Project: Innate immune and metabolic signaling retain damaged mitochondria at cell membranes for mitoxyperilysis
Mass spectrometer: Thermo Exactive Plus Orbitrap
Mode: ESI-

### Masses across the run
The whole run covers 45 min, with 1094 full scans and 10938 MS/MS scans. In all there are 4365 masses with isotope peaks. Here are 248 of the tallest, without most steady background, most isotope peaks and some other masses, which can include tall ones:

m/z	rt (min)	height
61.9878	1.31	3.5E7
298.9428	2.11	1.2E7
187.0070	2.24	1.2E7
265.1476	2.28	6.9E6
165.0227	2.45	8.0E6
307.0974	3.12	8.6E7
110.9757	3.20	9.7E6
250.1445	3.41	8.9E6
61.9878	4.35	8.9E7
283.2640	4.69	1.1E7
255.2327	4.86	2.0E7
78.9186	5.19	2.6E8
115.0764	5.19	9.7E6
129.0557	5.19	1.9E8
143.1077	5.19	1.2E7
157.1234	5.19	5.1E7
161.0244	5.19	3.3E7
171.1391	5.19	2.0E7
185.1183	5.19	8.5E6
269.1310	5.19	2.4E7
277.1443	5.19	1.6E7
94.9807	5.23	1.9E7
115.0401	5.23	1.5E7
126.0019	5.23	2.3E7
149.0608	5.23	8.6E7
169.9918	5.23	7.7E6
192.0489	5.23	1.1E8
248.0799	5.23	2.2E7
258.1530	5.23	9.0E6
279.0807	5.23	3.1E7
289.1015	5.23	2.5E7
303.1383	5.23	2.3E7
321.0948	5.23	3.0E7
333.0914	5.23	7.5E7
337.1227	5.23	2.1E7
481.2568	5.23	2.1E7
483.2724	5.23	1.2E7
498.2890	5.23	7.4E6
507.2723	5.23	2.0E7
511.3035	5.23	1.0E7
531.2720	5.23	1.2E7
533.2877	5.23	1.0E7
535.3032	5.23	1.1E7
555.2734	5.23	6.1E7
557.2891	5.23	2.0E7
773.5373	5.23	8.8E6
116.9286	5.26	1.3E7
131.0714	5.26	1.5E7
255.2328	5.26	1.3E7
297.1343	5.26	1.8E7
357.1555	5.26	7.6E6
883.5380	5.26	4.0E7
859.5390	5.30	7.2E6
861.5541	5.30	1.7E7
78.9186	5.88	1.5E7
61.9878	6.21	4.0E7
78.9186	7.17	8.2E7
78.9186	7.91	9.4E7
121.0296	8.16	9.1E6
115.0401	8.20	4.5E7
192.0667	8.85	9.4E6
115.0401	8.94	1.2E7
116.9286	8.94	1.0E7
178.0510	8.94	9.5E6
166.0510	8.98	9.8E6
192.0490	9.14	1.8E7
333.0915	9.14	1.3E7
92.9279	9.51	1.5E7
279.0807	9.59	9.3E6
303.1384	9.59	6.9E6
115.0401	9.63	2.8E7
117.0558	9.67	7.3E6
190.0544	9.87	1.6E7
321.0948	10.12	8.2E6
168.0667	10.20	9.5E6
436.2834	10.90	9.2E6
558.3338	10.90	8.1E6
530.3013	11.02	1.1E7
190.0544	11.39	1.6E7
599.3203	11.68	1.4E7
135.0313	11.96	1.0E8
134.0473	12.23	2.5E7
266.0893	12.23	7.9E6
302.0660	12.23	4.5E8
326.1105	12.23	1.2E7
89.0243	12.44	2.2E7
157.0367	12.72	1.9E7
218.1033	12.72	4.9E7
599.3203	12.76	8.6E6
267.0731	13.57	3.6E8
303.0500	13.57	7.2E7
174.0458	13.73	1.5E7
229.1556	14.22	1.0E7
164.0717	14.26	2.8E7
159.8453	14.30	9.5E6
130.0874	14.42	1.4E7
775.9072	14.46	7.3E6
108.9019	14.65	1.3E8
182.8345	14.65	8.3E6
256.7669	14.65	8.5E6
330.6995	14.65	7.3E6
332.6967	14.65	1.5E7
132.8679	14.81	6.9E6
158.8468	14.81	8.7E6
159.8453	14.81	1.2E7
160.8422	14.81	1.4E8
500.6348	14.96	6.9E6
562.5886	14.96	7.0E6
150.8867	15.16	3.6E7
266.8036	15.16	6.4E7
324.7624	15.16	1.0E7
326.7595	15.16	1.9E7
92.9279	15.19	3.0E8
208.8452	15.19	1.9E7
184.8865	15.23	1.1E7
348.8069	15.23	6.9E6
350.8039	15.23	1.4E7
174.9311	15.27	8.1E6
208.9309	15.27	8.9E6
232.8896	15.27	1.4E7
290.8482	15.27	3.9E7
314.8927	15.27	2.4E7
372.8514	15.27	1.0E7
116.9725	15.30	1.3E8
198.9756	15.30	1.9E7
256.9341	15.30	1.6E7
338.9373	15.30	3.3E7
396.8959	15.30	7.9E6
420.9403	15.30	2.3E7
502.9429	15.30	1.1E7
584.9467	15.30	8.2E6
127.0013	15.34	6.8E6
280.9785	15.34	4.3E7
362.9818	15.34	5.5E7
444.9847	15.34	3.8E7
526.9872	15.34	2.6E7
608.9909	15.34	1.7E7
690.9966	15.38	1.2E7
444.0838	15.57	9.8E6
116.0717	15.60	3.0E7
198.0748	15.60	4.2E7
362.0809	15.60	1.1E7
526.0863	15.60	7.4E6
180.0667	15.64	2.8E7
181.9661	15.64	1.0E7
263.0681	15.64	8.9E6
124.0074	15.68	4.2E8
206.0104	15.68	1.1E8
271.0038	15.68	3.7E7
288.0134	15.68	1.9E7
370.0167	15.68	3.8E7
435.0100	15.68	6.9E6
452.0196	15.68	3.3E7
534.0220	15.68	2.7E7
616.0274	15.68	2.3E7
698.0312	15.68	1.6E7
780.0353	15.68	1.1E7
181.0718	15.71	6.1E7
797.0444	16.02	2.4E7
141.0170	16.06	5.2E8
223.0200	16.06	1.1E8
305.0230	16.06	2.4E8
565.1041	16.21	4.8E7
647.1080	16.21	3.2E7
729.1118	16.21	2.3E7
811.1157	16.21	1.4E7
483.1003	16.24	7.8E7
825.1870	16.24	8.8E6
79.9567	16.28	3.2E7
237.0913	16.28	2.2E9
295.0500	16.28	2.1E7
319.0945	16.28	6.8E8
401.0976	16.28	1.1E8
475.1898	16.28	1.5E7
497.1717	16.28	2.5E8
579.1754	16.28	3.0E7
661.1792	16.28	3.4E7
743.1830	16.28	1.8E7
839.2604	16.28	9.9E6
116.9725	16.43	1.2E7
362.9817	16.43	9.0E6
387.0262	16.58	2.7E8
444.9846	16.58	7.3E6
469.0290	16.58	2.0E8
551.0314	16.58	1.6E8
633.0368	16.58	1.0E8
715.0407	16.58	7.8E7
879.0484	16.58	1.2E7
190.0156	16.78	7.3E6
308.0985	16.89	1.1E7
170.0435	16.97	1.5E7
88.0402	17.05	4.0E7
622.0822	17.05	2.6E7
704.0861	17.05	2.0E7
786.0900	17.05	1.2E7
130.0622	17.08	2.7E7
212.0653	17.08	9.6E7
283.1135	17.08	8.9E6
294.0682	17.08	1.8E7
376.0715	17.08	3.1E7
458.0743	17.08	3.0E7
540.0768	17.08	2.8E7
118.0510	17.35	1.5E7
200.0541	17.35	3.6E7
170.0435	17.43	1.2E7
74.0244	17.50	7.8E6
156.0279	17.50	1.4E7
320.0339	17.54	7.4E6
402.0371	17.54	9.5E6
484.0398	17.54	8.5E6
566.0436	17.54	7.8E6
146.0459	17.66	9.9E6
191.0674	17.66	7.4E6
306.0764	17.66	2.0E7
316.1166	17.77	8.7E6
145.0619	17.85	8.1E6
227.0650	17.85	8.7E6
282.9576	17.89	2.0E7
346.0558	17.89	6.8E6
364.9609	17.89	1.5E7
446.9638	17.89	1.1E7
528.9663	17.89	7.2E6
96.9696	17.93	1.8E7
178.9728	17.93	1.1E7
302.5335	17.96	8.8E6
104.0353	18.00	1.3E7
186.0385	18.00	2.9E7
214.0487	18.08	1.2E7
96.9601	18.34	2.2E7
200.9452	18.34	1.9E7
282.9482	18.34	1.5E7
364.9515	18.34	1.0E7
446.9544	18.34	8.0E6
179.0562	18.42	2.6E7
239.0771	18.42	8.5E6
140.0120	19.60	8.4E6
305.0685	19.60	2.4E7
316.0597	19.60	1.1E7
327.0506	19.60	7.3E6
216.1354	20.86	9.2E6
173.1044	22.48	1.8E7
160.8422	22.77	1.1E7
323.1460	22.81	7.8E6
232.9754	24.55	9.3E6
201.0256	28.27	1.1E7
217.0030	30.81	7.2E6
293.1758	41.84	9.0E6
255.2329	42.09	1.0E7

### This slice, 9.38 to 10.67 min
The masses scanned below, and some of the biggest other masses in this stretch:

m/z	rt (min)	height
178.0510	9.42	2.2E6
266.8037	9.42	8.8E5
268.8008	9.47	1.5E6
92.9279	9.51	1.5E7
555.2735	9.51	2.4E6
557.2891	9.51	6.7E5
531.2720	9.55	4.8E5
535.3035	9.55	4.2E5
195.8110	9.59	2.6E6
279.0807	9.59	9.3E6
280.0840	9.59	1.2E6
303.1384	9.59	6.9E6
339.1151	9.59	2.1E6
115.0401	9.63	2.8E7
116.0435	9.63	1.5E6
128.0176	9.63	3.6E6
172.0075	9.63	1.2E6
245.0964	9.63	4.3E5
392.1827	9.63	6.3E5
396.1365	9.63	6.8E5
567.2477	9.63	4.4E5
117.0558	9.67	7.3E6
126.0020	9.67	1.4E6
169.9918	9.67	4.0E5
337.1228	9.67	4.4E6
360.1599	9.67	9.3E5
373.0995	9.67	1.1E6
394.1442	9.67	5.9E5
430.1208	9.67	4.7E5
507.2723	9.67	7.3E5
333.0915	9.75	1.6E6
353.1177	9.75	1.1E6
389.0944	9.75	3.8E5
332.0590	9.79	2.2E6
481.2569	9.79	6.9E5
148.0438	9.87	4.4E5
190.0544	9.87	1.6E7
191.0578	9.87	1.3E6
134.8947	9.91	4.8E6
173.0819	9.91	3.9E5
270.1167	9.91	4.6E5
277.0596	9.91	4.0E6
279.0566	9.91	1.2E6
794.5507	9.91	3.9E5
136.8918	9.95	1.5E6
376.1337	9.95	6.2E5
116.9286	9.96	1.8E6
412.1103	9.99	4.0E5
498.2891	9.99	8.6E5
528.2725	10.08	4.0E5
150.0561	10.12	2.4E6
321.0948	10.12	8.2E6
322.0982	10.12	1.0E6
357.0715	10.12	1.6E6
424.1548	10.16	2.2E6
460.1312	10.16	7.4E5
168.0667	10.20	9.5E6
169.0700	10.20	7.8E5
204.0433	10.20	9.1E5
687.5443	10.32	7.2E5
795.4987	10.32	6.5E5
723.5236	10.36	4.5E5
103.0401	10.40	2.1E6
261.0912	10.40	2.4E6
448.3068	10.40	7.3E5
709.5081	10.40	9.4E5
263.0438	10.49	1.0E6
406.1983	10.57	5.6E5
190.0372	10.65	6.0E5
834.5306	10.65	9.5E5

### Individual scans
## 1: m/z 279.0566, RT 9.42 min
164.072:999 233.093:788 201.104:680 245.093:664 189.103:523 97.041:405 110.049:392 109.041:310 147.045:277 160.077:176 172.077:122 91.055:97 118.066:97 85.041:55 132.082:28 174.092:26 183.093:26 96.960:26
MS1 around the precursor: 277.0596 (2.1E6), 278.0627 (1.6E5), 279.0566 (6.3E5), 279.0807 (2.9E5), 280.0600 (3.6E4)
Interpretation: [M+Cl]- of C10H14N2O5, probably Thymidine, Cc1cn(C2CC(O)C(CO)O2)c(=O)[nH]c1=O. What was isolated is the M+2 isotope of that ion.

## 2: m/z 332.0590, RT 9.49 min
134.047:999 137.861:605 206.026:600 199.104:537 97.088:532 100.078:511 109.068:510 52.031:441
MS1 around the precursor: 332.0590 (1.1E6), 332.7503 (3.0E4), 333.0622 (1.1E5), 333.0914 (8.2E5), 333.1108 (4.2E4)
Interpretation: Tentatively 5'-methylthioadenosine, CSCC1OC(n2cnc3c(N)ncnc32)C(O)C1O (C11H15N5O3S, [M+Cl]-).

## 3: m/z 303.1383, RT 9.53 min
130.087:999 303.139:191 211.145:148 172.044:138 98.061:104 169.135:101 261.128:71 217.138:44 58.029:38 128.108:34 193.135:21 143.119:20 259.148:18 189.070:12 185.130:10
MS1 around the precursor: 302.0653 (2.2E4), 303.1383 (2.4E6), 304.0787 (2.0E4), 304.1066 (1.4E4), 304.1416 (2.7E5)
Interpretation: Composition C13H23N2O4S-; not identified further.
Peaks:
303.139: C13H23N2O4S- (precursor)
261.128: C11H21N2O3S- (loss of C2H2O)
217.138: C10H21N2OS- (loss of C3H2O3)
211.145: C11H19N2O2- (loss of C2H4O2S)
172.044: C7H10NO2S- (loss of C6H13NO2)
169.135: C9H17N2O- (loss of C4H6O3S)
130.087: C6H12NO2- (loss of C7H11NO2S)
98.061: C5H8NO-

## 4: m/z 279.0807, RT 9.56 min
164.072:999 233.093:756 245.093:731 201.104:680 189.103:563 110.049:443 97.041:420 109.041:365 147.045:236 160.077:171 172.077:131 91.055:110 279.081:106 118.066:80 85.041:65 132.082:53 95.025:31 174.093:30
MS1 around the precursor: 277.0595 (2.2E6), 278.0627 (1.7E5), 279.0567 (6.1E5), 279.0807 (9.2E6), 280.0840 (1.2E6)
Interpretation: Tentatively 3-phenyl-2-(1,3-thiazolidine-4-carbonylamino)propanoic acid, O=C(O)C(Cc1ccccc1)NC(=O)C1CSCN1 or a related isomer (C13H16N2O3S, [M-H]-). Likely class: Carboxylic acids and derivatives.
Peaks:
279.081: C13H15N2O3S- (precursor)
245.093: C13H13N2O3- (loss of H2S)
233.093: C12H13N2O3- (loss of CH2S)
201.104: C12H13N2O- (loss of CH2O2S)
189.103: C11H13N2O- (loss of C2H2O2S)
172.077: C11H10NO- (loss of C2H5NO2S)
164.072: C9H10NO2- (loss of C4H5NOS)
160.077: C10H10NO- (loss of C3H5NO2S)
147.045: C9H7O2- (loss of C4H8N2OS)
132.082: C9H10N- (loss of C4H5NO3S)
118.066: C8H8N- (loss of C5H7NO3S)
110.049: C5H6N2O-•
109.041: C5H5N2O- (loss of C8H10O2S)
97.041: C4H5N2O- (loss of C9H10O2S)
91.055: C7H7- (loss of C6H8N2O3S)
85.041: C3H5N2O- (loss of C10H10O2S)

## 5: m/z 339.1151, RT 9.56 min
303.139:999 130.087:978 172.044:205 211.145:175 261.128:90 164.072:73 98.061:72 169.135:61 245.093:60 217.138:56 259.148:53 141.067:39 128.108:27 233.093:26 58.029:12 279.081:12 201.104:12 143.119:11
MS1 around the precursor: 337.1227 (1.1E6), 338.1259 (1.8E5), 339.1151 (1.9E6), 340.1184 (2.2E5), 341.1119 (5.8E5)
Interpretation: C13H24ClN2O4S-; most likely C13H24N2O4S as [M+Cl]-. No structure assigned. Likely class: Carboxylic acids and derivatives. Another ion of the same compound would help confirm this.
Peaks:
303.139: C13H23N2O4S- (loss of HCl)
261.128: C11H21N2O3S- (loss of C2H3ClO)
259.148: C12H23N2O2S- (loss of CHClO2)
217.138: C10H21N2OS- (loss of C3H3ClO3)
211.145: C11H19N2O2- (loss of C2H5ClO2S)
172.044: C7H10NO2S- (loss of C6H14ClNO2)
169.135: C9H17N2O- (loss of C4H7ClO3S)
164.072: C9H10NO2-
130.087: C6H12NO2-
98.061: C5H8NO-

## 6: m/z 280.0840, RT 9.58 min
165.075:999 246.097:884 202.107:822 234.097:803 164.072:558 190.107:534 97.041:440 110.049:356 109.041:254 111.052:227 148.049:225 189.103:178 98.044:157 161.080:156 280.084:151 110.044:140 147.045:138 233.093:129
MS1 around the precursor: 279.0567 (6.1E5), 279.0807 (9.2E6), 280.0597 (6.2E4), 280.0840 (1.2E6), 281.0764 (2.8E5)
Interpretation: Composition C13H15N2O3S-; not identified further. What was isolated is the M+1 isotope of that ion.

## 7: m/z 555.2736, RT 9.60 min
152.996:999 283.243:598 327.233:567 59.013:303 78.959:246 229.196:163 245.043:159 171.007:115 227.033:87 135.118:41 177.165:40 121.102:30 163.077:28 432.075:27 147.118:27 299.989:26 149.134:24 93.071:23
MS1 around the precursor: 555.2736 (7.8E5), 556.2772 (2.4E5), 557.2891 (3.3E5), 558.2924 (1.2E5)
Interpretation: Lipid: LPG 22:6 (C28H45O9P, [M-H]-).
Peaks:
327.233: C22H31O2-
283.243: C21H31-
245.043: C6H14O8P-
229.196: C17H25-
227.033: C6H12O7P-
177.165: C13H21-
171.007: C3H8O6P-
152.996: C3H6O5P-
135.118: C10H15-
78.959: O3P-
59.013: C2H3O2-

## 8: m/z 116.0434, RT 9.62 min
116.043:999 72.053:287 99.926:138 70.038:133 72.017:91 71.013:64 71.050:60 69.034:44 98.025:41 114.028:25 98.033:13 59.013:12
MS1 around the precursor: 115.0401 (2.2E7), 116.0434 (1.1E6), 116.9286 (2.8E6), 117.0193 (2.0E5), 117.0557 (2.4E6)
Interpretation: Composition C5H7O3-; not identified further. What was isolated is the M+1 isotope of that ion.

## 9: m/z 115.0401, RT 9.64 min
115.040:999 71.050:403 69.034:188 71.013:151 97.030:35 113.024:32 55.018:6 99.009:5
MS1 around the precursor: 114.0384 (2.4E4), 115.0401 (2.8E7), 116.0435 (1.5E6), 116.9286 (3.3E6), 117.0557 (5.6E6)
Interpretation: Composition C5H7O3-; not identified further.
Peaks:
115.040: C5H7O3- (precursor)
97.030: C5H5O2- (loss of H2O)
71.050: C4H7O- (loss of CO2)
71.013: C3H3O2- (loss of C2H4O)
69.034: C4H5O- (loss of CH2O2)

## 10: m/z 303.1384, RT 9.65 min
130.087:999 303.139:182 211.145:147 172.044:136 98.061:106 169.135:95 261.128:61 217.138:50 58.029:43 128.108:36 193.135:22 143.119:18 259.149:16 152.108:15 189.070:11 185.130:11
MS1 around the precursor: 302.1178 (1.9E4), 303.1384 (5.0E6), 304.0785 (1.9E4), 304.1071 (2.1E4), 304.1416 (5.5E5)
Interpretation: Comes out with scan 5, and the two masses fit one molecule, C13H24N2O4S, as [M+Cl]- there and [M-H]- here. That would make the ion C13H23N2O4S-.
Structure candidates for C13H24N2O4S [M-H]-, most likely first:
N-acetyl-methionyl-isoleucine, CCC(C)C(NC(=O)C(CCSC)NC(C)=O)C(=O)O: 0.15
N-acetyl-methionyl-leucine, CSCCC(NC(C)=O)C(=O)NC(CC(C)C)C(=O)O: 0.11
something else: 0.74
Peaks:
303.139: C13H23N2O4S- (precursor)
261.128: C11H21N2O3S- (loss of C2H2O)
217.138: C10H21N2OS- (loss of C3H2O3)
211.145: C11H19N2O2- (loss of C2H4O2S)
172.044: C7H10NO2S- (loss of C6H13NO2)
169.135: C9H17N2O- (loss of C4H6O3S)
130.087: C6H12NO2- (loss of C7H11NO2S)
98.061: C5H8NO-
58.029: C2H4NO-

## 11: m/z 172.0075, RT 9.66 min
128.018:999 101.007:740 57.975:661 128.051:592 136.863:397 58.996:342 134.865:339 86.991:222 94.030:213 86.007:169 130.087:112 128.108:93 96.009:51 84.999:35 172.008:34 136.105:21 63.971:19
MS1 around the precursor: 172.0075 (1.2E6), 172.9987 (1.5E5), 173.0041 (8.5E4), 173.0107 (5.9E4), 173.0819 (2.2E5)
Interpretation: Composition C6H6NO3S-; not identified further.
Peaks:
172.008: C6H6NO3S- (precursor)
128.018: C5H6NOS- (loss of CO2)
101.007: C4H5OS- (loss of C2HNO2)
96.009: C4H2NO2- (loss of C2H4OS)
94.030: C5H4NO- (loss of CH2O2S)
86.991: C3H3OS- (loss of C3H3NO2)
86.007: C3H4NS- (loss of C3H2O3)
58.996: C2H3S- (loss of C4H3NO3)
57.975: CNS- (loss of C5H6O3)

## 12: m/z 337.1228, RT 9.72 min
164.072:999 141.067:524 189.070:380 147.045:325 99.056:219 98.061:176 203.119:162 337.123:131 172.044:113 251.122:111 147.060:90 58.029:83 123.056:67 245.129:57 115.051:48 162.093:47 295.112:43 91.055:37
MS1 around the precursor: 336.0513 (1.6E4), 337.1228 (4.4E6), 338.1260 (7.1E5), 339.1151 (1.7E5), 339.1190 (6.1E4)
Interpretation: Composition C16H21N2O4S-; not identified further. Likely class: Carboxylic acids and derivatives.
Peaks:
337.123: C16H21N2O4S- (precursor)
295.112: C14H19N2O3S- (loss of C2H2O)
251.122: C13H19N2OS- (loss of C3H2O3)
245.129: C14H17N2O2- (loss of C2H4O2S)
203.119: C12H15N2O- (loss of C4H6O3S)
172.044: C7H10NO2S- (loss of C9H11NO2)
164.072: C9H10NO2- (loss of C7H11NO2S)
162.093: C10H12NO- (loss of C6H9NO3S)
147.060: C5H11N2OS- (loss of C11H10O3)
147.045: C9H7O2- (loss of C7H14N2O2S)
141.067: C6H9N2O2- (loss of C10H12O2S)
123.056: C6H7N2O-
115.051: C4H7N2O2-
99.056: C4H7N2O-
98.061: C5H8NO-
58.029: C2H4NO-

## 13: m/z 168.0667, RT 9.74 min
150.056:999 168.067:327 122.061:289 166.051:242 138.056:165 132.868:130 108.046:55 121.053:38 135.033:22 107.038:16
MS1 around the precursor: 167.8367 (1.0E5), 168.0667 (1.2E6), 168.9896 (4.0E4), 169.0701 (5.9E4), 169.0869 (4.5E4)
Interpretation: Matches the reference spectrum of pyridoxine. Formula C8H11NO3, ion [M-H]-, structure Cc1ncc(CO)c(CO)c1O.
Peaks:
168.067: C8H10NO3- (precursor)
150.056: C8H8NO2- (loss of H2O)
138.056: C7H8NO2- (loss of CH2O)
122.061: C7H8NO- (loss of CH2O2)
108.046: C6H6NO- (loss of C2H4O2)

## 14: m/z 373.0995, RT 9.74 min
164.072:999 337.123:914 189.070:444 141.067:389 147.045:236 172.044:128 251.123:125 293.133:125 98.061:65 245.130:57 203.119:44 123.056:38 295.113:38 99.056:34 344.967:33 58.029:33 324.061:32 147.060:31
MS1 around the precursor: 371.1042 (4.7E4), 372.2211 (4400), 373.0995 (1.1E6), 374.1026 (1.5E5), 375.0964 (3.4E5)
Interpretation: [M+Cl]- of C16H22N2O4S; probably N-acetyl-methionyl-phenylalanine, CSCCC(NC(C)=O)C(=O)NC(Cc1ccccc1)C(=O)O or a near isomer.
Peaks:
337.123: C16H21N2O4S- (loss of HCl)
293.133: C15H21N2O2S- (loss of CHClO2)
251.123: C13H19N2OS- (loss of C3H3ClO3)
245.130: C14H17N2O2- (loss of C2H5ClO2S)
203.119: C12H15N2O- (loss of C4H7ClO3S)
172.044: C7H10NO2S-
164.072: C9H10NO2-
147.045: C9H7O2-
141.067: C6H9N2O2-
98.061: C5H8NO-

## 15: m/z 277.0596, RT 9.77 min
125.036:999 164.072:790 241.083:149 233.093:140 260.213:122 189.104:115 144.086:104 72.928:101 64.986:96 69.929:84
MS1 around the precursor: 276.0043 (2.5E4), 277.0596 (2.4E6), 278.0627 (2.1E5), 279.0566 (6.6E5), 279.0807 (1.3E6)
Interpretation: [M+Cl]- of C10H14N2O5, probably Thymidine, Cc1cn(C2CC(O)C(CO)O2)c(=O)[nH]c1=O. A better scan would help confirm this.
Structure candidates for C10H14N2O5 [M+Cl]-, most likely first:
Thymidine, Cc1cn(C2CC(O)C(CO)O2)c(=O)[nH]c1=O: 0.83
something else: 0.17
Peaks:
241.083: C10H13N2O5- (loss of HCl)
164.072: C9H10NO2- (loss of CH4ClNO3)
125.036: C5H5N2O2- (piece *n1cc(C)c(=O)[nH]c1=O)

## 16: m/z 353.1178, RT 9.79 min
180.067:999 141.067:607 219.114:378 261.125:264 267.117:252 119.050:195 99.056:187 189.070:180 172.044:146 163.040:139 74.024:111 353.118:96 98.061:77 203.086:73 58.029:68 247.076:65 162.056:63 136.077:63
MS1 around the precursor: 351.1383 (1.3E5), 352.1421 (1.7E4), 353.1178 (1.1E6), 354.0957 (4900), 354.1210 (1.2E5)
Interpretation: Tentative composition C16H21N2O5S-. Likely class: Carboxylic acids and derivatives.
Peaks:
353.118: C16H21N2O5S- (precursor)
267.117: C13H19N2O2S- (loss of C3H2O3)
261.125: C14H17N2O3- (loss of C2H4O2S)
247.076: C9H15N2O4S- (loss of C7H6O)
219.114: C12H15N2O2- (loss of C4H6O3S)
203.086: C8H15N2O2S- (loss of C8H6O3)
180.067: C9H10NO3- (loss of C7H11NO2S)
172.044: C7H10NO2S- (loss of C9H11NO3)
163.040: C9H7O3- (loss of C7H14N2O2S)
162.056: C9H8NO2- (loss of C7H13NO3S)
141.067: C6H9N2O2-
136.077: C8H10NO-
119.050: C8H7O-
99.056: C4H7N2O-
98.061: C5H8NO-
74.024: C2H4NO2-
58.029: C2H4NO-

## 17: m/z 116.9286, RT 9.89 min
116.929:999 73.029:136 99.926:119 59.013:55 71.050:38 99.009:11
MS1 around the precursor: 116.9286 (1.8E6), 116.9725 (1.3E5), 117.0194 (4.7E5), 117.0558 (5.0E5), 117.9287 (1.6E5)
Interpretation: Unknown.

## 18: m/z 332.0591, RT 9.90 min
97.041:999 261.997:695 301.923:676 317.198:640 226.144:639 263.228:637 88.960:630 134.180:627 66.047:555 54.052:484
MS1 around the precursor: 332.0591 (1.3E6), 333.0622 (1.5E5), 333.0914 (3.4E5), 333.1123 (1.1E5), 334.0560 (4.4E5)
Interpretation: Tentative composition C11H15ClN5O3S-. A better scan would help confirm this. Some main peaks are unassigned, so the spectrum may be mixed.

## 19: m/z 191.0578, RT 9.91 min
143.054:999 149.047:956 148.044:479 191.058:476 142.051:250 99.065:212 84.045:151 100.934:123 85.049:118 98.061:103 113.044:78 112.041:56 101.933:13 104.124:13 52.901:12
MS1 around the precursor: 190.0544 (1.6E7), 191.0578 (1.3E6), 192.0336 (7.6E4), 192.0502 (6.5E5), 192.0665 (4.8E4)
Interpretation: Composition C7H12NO3S-; not identified further. What was isolated is the M+1 isotope of that ion.

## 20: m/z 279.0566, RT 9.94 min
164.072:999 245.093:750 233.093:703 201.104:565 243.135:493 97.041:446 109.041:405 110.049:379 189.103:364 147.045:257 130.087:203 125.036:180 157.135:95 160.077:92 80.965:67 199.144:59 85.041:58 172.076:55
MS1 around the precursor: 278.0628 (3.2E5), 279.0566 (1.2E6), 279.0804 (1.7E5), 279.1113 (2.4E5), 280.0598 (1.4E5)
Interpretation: Tentative composition C10H14ClN2O5-. What was isolated is the M+2 isotope of that ion.

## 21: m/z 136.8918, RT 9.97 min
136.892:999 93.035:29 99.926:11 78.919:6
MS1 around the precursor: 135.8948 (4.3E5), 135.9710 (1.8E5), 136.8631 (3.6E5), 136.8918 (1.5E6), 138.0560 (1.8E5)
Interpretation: Likely inorganic or metal-containing ion. A better scan would help confirm this.

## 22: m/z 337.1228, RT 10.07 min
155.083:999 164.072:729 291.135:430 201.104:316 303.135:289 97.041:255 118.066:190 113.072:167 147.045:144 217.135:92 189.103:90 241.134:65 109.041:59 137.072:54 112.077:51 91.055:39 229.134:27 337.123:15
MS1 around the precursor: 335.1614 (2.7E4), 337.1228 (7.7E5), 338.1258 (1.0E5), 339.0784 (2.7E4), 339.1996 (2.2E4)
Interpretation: This mass peaks at the same time as that of scan 14, and the two masses fit one molecule, C16H22N2O4S, as [M+Cl]- there and [M-H]- here. So this ion is probably C16H21N2O4S-.
Peaks:
337.123: C16H21N2O4S- (precursor)
303.135: C16H19N2O4- (loss of H2S)
291.135: C15H19N2O4- (loss of CH2S)
241.134: C15H17N2O- (loss of CH4O3S)
217.135: C13H17N2O- (loss of C3H4O3S)
201.104: C12H13N2O- (loss of C4H8O3S)
189.103: C11H13N2O- (loss of C5H8O3S)
164.072: C9H10NO2- (loss of C7H11NO2S)
155.083: C7H11N2O2- (loss of C9H10O2S)
147.045: C9H7O2- (loss of C7H14N2O2S)
137.072: C7H9N2O-
118.066: C8H8N-
113.072: C5H9N2O-
112.077: C6H10NO-
109.041: C5H5N2O-
97.041: C4H5N2O-

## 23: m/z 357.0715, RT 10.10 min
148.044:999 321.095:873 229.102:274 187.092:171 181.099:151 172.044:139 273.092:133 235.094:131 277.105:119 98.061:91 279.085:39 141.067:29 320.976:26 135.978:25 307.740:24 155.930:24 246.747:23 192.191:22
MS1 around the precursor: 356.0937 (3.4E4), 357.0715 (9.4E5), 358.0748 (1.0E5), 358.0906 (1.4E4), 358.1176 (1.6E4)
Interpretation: [M+Cl]- of C12H22N2O4S2; probably CSCCC(NC(=O)C(CCSC)NC(C)=O)C(=O)O or a near isomer.
Peaks:
321.095: C12H21N2O4S2- (loss of HCl)
277.105: C11H21N2O2S2- (loss of CHClO2)
273.092: C11H17N2O4S-
235.094: C9H19N2OS2- (loss of C3H3ClO3)
229.102: C10H17N2O2S- (loss of C2H5ClO2S)
187.092: C8H15N2OS- (loss of C4H7ClO3S)
181.099: C9H13N2O2-
172.044: C7H10NO2S- (loss of C5H12ClNO2S)
148.044: C5H10NO2S-
98.061: C5H8NO-

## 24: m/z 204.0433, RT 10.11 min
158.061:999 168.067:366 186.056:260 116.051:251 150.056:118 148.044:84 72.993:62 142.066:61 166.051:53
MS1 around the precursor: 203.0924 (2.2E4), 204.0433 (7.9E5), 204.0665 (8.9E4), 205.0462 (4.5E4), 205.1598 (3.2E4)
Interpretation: This mass peaks at the same time as that of scan 13, and the two masses fit one molecule, C8H11NO3, as [M-H]- there and [M+Cl]- here. The ion is then C8H11ClNO3-.

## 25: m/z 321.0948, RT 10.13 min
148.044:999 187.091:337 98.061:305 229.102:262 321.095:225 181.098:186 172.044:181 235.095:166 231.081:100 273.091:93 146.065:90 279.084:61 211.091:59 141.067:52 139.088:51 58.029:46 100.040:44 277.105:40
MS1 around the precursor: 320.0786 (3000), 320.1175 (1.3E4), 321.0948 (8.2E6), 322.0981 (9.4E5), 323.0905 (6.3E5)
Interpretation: Appears at about the same time as scan 23, and together they fit one molecule, C12H22N2O4S2, as [M+Cl]- there and [M-H]- here. [M-H]- of C12H22N2O4S2; probably CSCCC(NC(=O)C(CCSC)NC(C)=O)C(=O)O or a near isomer.
Peaks:
321.095: C12H21N2O4S2- (precursor)
279.084: C10H19N2O3S2- (loss of C2H2O)
277.105: C11H21N2O2S2- (loss of CO2)
273.091: C11H17N2O4S- (loss of CH4S)
235.095: C9H19N2OS2- (loss of C3H2O3)
231.081: C9H15N2O3S- (loss of C3H6OS)
229.102: C10H17N2O2S- (loss of C2H4O2S)
211.091: C10H15N2OS- (loss of C2H6O3S)
187.091: C8H15N2OS- (loss of C4H6O3S)
181.098: C9H13N2O2- (loss of C3H8O2S2)
172.044: C7H10NO2S- (loss of C5H11NO2S)
148.044: C5H10NO2S- (loss of C7H11NO2S)
146.065: C6H12NOS- (loss of C6H9NO3S)
141.067: C6H9N2O2- (loss of C6H12O2S2)
139.088: C7H11N2O- (loss of C5H10O3S2)
100.040: C4H6NO2-
98.061: C5H8NO-
58.029: C2H4NO-

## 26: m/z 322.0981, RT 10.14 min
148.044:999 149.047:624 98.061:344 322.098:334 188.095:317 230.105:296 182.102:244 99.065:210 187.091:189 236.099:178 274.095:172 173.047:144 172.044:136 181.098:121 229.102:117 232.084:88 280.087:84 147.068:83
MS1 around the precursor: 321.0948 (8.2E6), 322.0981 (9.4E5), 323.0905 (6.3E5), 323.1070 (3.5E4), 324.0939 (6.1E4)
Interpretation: Tentatively CSCCC(NC(=O)C(CCSC)NC(C)=O)C(=O)O or a related isomer (C12H22N2O4S2, [M-H]-). Likely class: Carboxylic acids and derivatives. What was isolated is the M+1 isotope of that ion.

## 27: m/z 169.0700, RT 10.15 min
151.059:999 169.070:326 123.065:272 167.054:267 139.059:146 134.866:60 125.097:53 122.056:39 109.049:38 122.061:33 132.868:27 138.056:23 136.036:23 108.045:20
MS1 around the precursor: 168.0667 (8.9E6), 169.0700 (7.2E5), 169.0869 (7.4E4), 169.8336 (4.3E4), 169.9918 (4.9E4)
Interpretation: Composition C8H10NO3-; not identified further. What was isolated is the M+1 isotope of that ion.

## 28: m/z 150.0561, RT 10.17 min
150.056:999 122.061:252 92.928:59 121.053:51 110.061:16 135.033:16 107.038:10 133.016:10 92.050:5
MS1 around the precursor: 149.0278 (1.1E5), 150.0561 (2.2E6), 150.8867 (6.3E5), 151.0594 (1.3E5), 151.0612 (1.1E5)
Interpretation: This mass peaks at the same time as that of scan 13, and the two masses fit one molecule, C8H11NO3, as [M-H]- there and [M-H-H2O]- here. The ion is then C8H8NO2-.
Peaks:
150.056: C8H8NO2- (precursor)
122.061: C7H8NO- (loss of CO)
121.053: C7H7NO-•

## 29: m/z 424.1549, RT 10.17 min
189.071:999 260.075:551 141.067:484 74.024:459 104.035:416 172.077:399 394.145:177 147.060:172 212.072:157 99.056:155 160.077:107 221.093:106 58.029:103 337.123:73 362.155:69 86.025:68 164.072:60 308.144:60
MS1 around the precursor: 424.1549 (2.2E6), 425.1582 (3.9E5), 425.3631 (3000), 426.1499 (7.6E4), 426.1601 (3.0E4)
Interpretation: C19H26N3O6S-; most likely C19H27N3O6S as [M-H]-. No structure assigned. Likely class: Polypeptides.
Structure candidates for C19H27N3O6S [M-H]-, most likely first:
CSCCC(NC(C)=O)C(=O)NC(Cc1ccccc1)C(=O)NC(CO)C(=O)O (in silico): 0.22
something else: 0.78
Peaks:
394.145: C18H24N3O5S- (loss of CH2O)
362.155: C18H24N3O3S- (loss of CH2O3)
337.123: C16H21N2O4S- (loss of C3H5NO2)
308.144: C15H22N3O2S- (loss of C4H4O4)
260.075: C14H14NO2S- (loss of C5H12N2O4)
221.093: C11H13N2O3-
172.077: C11H10NO-
164.072: C9H10NO2-
160.077: C10H10NO-
147.060: C5H11N2OS-
141.067: C6H9N2O2-
104.035: C3H6NO3-
99.056: C4H7N2O-
86.025: C3H4NO2-
74.024: C2H4NO2-
58.029: C2H4NO-

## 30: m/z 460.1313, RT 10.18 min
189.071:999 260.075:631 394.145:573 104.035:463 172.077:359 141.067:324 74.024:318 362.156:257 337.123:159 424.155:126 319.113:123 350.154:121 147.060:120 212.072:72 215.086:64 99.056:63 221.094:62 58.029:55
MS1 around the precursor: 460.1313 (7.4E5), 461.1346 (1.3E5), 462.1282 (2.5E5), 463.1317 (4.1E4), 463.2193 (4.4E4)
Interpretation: Elutes with scan 29, and the two masses fit one molecule, C19H27N3O6S, as [M-H]- there and [M+Cl]- here. The ion is then C19H27ClN3O6S-.
Peaks:
424.155: C19H26N3O6S- (loss of HCl)
394.145: C18H24N3O5S- (loss of CH3ClO)
362.156: C18H24N3O3S- (loss of CH3ClO3)
350.154: C17H24N3O3S- (loss of C2H3ClO3)
337.123: C16H21N2O4S- (loss of C3H6ClNO2)
260.075: C14H14NO2S-
221.094: C11H13N2O3-
172.077: C11H10NO-
147.060: C5H11N2OS-
141.067: C6H9N2O2-
104.035: C3H6NO3-
99.056: C4H7N2O-
74.024: C2H4NO2-
58.029: C2H4NO-

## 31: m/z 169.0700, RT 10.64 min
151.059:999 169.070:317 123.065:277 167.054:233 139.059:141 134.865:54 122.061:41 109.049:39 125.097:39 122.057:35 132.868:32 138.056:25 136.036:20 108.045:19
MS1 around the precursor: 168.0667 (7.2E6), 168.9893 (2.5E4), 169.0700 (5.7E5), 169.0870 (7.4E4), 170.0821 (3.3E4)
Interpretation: Composition C8H10NO3-; not identified further. What was isolated is the M+1 isotope of that ion.

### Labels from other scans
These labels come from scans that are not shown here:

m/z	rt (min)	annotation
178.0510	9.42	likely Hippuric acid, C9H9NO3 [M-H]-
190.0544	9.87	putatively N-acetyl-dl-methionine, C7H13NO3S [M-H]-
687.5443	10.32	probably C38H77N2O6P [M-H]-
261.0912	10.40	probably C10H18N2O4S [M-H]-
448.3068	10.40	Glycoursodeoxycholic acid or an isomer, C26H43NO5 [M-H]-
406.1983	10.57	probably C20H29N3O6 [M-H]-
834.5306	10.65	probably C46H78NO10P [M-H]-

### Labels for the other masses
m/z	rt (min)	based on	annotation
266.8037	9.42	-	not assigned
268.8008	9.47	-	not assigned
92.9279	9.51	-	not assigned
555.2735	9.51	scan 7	LPG 22:6, C28H45O9P [M-H]-
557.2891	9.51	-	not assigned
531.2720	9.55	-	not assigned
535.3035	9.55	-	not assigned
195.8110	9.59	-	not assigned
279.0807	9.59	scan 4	tentatively 3-phenyl-2-(1,3-thiazolidine-4-carbonylamino)propanoic acid or an isomer, C13H16N2O3S [M-H]-
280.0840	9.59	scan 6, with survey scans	probably an isotope peak of 279.0807
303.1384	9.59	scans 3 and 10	probably C13H24N2O4S [M-H]-
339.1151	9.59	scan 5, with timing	probably [M+Cl]- of the molecule that gives 303.1384 (C13H24N2O4S)
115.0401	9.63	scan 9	C5H7O3-
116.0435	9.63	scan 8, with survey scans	probably an isotope peak of 115.0401
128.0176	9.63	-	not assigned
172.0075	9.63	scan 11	C6H6NO3S-
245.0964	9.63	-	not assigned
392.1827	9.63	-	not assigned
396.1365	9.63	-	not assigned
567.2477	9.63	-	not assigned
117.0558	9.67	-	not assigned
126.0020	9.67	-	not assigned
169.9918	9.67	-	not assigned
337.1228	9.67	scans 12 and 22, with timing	probably [M-H]- of the molecule that gives 373.0995 (likely N-acetyl-methionyl-phenylalanine or an isomer)
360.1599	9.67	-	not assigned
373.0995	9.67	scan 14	likely N-acetyl-methionyl-phenylalanine or an isomer, C16H22N2O4S [M+Cl]-
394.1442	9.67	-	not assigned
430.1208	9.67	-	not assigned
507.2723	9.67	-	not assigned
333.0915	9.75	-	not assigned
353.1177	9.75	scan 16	tentatively C16H21N2O5S-
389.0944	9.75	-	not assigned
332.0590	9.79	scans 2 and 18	tentatively 5'-methylthioadenosine, C11H15N5O3S [M+Cl]-
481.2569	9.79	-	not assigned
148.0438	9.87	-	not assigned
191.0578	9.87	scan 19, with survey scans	probably an isotope peak of 190.0544
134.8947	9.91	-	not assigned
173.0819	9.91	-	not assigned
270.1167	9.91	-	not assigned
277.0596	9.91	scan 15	likely Thymidine, C10H14N2O5 [M+Cl]-
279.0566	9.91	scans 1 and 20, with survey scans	probably an isotope peak of 277.0596
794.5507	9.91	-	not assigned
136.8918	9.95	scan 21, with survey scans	probably an isotope peak of 134.8947
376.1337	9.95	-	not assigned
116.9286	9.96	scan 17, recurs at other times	not assigned (perhaps background, or a peak's tail)
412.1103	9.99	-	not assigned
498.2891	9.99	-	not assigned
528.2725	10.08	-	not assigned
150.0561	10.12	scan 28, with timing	probably [M-H-H2O]- of the molecule that gives 168.0667 (putatively pyridoxine)
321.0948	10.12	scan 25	likely CSCCC(NC(=O)C(CCSC)NC(C)=O)C(=O)O or an isomer, C12H22N2O4S2 [M-H]-
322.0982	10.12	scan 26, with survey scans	probably an isotope peak of 321.0948
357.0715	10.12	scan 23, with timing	probably [M+Cl]- of the molecule that gives 321.0948 (likely CSCCC(NC(=O)C(CCSC)NC(C)=O)C(=O)O or an isomer)
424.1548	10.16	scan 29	probably C19H27N3O6S [M-H]-
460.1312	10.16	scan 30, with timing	probably [M+Cl]- of the molecule that gives 424.1548 (C19H27N3O6S)
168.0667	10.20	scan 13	putatively pyridoxine, C8H11NO3 [M-H]-
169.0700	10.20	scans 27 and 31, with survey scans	probably an isotope peak of 168.0667
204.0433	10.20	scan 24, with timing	probably [M+Cl]- of the molecule that gives 168.0667 (putatively pyridoxine)
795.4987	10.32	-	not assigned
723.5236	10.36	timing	probably [M+Cl]- of the molecule that gives 687.5443 (C38H77N2O6P)
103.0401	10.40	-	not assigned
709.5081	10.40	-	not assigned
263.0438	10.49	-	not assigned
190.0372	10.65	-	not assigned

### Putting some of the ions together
- At 9.59 min, 2 masses probably come from one molecule, C13H24N2O4S: 303.1384 [M-H]- and 339.1151 [M+Cl]-.
- At 9.67 min, 2 masses probably come from one molecule, likely N-acetyl-methionyl-phenylalanine or an isomer (C16H22N2O4S): 373.0995 [M+Cl]- and 337.1228 [M-H]-.
- At 10.12 min, 2 masses probably come from one molecule, likely CSCCC(NC(=O)C(CCSC)NC(C)=O)C(=O)O or an isomer (C12H22N2O4S2): 321.0948 [M-H]- and 357.0715 [M+Cl]-.
- At 10.16 min, 2 masses probably come from one molecule, C19H27N3O6S: 424.1548 [M-H]- and 460.1312 [M+Cl]-.
- At 10.20 min, 3 masses probably come from one molecule, putatively pyridoxine (C8H11NO3): 168.0667 [M-H]-, 204.0433 [M+Cl]- and 150.0561 [M-H-H2O]-.
- At 10.32 min, 2 masses probably come from one molecule, C38H77N2O6P: 687.5443 [M-H]- and 723.5236 [M+Cl]-.